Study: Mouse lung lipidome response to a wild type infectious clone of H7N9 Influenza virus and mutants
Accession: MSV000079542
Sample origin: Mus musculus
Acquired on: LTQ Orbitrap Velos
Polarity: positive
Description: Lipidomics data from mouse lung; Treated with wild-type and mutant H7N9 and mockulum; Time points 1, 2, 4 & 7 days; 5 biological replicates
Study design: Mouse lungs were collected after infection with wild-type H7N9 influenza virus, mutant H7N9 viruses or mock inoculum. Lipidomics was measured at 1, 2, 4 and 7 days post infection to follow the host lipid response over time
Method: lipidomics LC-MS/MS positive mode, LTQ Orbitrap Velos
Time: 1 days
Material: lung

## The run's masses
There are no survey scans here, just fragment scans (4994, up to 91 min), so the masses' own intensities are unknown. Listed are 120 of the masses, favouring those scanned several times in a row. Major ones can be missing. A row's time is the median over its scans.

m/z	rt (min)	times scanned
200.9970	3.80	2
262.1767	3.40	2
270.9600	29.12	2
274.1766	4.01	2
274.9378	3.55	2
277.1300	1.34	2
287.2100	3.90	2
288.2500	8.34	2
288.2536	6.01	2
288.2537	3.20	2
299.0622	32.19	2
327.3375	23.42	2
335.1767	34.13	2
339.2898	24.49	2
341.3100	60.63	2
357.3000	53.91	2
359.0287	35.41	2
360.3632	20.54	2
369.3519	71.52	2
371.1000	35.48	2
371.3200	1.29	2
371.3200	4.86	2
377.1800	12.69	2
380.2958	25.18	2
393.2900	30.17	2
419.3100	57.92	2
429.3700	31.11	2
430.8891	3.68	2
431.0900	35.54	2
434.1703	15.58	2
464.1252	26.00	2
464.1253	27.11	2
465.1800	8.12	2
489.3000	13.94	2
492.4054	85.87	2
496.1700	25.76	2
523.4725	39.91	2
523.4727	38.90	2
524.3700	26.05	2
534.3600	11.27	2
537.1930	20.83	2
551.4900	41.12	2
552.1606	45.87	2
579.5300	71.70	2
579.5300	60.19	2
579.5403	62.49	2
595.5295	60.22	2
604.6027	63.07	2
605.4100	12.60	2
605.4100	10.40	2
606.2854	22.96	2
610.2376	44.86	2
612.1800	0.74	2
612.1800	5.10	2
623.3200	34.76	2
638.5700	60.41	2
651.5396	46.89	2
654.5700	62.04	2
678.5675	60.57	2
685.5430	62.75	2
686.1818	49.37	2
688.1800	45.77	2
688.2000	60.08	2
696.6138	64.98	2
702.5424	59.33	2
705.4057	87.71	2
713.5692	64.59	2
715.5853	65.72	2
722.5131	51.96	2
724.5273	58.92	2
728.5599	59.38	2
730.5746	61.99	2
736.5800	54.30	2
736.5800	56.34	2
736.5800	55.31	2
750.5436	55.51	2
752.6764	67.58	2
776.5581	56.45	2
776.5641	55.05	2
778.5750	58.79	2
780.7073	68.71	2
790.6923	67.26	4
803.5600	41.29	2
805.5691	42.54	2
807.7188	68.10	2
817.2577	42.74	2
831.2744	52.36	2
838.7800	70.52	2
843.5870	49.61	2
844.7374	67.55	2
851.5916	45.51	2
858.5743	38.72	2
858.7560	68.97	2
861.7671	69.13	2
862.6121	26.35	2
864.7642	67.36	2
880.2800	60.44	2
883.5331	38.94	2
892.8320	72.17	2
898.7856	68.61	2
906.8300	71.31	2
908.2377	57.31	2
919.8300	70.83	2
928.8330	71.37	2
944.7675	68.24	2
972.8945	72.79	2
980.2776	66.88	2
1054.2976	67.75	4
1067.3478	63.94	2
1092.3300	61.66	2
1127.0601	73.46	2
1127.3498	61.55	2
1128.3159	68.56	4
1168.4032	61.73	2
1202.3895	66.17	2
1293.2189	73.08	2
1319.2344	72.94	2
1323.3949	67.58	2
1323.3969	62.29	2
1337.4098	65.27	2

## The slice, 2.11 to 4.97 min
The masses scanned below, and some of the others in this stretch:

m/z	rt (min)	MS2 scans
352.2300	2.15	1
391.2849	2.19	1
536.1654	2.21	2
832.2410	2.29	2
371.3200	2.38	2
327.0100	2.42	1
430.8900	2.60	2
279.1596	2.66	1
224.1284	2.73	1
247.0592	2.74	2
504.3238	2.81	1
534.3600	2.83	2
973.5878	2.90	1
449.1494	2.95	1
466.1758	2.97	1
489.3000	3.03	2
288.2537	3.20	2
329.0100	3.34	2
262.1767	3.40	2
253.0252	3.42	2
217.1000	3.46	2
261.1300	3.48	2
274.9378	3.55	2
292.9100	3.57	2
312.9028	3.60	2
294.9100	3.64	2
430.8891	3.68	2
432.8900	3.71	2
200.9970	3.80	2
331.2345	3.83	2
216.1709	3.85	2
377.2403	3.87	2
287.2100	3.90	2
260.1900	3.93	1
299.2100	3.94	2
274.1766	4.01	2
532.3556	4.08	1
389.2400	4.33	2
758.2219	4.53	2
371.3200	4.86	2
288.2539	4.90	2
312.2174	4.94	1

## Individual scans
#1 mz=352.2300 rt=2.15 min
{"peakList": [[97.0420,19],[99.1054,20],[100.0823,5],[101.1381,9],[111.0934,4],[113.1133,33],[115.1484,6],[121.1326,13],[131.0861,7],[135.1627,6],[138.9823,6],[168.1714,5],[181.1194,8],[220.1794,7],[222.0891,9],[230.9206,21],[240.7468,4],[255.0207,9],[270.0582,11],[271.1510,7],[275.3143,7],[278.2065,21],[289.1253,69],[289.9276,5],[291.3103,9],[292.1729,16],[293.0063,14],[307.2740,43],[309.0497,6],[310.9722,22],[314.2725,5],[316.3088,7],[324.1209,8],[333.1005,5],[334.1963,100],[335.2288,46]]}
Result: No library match. Formula: undetermined. Low-mass fragments fit 131.0861 C10H11+, 115.1484 C8H19+.

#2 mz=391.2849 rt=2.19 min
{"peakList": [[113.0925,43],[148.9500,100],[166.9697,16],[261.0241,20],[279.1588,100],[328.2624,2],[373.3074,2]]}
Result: Tentative composition C24H39O4+. Some main peaks are unassigned, so the spectrum may be mixed.

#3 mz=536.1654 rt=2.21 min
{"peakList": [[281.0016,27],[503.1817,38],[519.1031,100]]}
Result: Likely siloxane background ion. This scan alone may not settle the call.

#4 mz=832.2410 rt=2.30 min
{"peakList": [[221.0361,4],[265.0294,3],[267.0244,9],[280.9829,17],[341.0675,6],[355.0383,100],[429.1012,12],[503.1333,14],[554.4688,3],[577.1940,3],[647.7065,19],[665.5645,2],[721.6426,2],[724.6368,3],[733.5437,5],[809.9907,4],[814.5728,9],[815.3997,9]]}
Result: Likely siloxane background ion. This scan alone may not settle the call.

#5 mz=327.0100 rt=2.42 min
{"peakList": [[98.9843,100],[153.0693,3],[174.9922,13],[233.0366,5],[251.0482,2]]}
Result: Tentative composition C9H19Cl3O4P+.

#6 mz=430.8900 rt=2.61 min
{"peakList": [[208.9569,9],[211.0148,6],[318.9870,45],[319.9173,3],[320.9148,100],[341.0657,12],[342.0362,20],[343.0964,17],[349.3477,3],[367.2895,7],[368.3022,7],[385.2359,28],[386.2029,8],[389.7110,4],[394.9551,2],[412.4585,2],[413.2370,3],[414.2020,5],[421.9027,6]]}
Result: Likely inorganic or metal-containing ion. This scan alone may not settle the call.

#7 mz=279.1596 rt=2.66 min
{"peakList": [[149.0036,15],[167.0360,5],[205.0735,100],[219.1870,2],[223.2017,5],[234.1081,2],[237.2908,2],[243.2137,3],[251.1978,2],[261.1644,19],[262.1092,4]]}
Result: Tentative composition C16H23O4+. This scan alone may not settle the call. Some main peaks are unassigned, so the spectrum may be mixed.

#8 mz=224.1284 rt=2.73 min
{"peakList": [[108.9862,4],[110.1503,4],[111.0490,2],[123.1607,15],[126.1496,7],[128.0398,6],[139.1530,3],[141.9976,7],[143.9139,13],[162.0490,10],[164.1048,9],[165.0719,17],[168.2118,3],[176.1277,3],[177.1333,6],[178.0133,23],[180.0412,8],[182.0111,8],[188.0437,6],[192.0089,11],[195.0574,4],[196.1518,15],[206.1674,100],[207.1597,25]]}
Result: Ion formula C12H18NO3+; adduct and structure open. This scan alone may not settle the call. Some main peaks are unassigned, so the spectrum may be mixed.

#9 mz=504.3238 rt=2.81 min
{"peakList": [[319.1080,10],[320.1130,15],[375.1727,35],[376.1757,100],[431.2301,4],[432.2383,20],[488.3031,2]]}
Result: Ion formula C29H47NO4P+; adduct and structure open. This ion alone may not settle the call. Some main peaks are unassigned, so the spectrum may be mixed.

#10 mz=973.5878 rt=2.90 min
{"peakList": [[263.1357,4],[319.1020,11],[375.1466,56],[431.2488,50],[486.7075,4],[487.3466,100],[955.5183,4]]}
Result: Tentative composition C58H87O8P2+. This ion alone may not settle the call.
Peak assignments:
  487.3466 C27H53O3P2+

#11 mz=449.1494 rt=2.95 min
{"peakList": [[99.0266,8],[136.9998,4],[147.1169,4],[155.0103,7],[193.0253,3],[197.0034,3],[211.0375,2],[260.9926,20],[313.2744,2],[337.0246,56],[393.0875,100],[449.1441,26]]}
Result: Tentative composition C19H31O8P2+. This scan alone may not settle the call.
Candidates for C19H30O8P2 [M+H]+, with the chance of each:
  CC(C)(C)c1ccc(OP2(=O)OCC3(COP(=O)(O)OC3)CO2)c(C(C)(C)C)c1 0.32
  not listed 0.68
Peak assignments:
  393.0875 C15H23O8P2+ (C4H8 lost)
  337.0246 C11H15O8P2+ (C8H16 lost)
  260.9926 C5H11O8P2+ (C14H20 lost)
  155.0103 C3H8O5P+
  147.1169 C11H15+
  136.9998 C3H6O4P+

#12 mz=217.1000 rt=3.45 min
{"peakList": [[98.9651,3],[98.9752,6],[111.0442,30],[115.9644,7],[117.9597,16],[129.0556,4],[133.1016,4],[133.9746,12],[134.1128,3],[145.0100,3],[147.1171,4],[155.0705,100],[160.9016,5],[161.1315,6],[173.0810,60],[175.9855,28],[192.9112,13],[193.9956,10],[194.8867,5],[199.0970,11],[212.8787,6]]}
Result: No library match. Formula: undetermined. Low-mass fragments fit 111.0442 C6H7O2+.

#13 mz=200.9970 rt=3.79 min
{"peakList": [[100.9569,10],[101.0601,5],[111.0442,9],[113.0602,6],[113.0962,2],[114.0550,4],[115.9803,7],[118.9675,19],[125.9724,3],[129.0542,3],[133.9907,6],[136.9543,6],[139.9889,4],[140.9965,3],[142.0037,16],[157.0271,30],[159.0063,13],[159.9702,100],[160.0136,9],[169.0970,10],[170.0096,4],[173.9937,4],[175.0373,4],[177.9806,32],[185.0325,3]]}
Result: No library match. Formula: undetermined.

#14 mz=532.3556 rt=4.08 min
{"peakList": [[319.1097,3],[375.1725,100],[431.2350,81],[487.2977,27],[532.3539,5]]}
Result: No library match. Candidate ion formulas, none certain: C31H51NO4P+, score 0.27. Precursor loses C2H7N to 487.2977.

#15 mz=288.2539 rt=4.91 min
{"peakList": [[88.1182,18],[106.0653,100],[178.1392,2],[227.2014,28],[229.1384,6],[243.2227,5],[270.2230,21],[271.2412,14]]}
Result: C16H34NO3+; most likely C16H33NO3 as [M+H]+. No structure assigned.
Candidates for C16H33NO3 [M+H]+, with the chance of each:
  Lauryl diethanolamide, CCCCCCCCCCCC(=O)N(CCO)CCO 0.34
  not listed 0.66
Peak assignments:
  227.2014 C14H27O2+ (C2H7NO lost)
  106.0653 C7H8N+

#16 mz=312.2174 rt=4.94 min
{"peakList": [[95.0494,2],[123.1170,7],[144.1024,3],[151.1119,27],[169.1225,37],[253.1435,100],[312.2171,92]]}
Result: Ion formula C17H30NO4+; adduct and structure open. Class: Fatty Acyls.
Peak assignments:
  312.2171 precursor
  253.1435 C14H21O4+ (C3H9N lost)
  169.1225 C10H17O2+ (C7H13NO2 lost)
  151.1119 C10H15O+ (C7H15NO3 lost)
  123.1170 C9H15+ (C8H15NO4 lost)

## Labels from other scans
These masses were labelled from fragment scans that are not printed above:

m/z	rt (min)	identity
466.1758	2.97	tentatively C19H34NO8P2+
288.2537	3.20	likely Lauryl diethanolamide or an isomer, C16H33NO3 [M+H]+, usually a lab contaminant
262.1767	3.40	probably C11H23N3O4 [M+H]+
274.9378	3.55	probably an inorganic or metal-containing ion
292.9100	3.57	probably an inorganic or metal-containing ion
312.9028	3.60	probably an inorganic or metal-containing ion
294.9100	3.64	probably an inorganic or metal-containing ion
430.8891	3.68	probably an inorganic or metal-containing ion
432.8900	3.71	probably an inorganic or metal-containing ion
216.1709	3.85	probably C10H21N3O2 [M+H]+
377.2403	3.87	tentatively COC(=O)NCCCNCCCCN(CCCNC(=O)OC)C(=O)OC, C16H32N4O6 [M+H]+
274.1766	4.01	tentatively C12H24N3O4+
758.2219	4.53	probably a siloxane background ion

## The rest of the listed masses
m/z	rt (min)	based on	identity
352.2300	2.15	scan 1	unknown
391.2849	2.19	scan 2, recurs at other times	tentatively C24H39O4+ (the spectrum may be mixed) (perhaps background, or a peak's tail)
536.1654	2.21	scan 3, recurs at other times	probably a siloxane background ion (perhaps background, or a peak's tail)
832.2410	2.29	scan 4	probably a siloxane background ion
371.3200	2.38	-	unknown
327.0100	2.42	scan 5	tentatively C9H19Cl3O4P+
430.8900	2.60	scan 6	probably an inorganic or metal-containing ion
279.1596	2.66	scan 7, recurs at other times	tentatively C16H23O4+ (the spectrum may be mixed) (perhaps background, or a peak's tail)
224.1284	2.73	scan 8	probably C12H18NO3+ (the spectrum may be mixed)
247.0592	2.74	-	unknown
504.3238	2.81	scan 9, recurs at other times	probably C29H47NO4P+ (the spectrum may be mixed) (perhaps background, or a peak's tail)
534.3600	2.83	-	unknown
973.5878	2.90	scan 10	tentatively C58H87O8P2+
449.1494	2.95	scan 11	tentatively C19H31O8P2+
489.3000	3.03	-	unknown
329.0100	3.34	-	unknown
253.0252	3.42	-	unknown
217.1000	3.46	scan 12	unknown
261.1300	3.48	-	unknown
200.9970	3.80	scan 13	unknown
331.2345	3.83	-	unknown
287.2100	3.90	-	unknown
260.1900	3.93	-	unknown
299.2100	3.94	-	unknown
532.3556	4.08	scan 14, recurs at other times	unknown (perhaps background, or a peak's tail)
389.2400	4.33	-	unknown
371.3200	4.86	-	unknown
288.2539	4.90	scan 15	probably C16H33NO3 [M+H]+
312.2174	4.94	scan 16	C17H30NO4+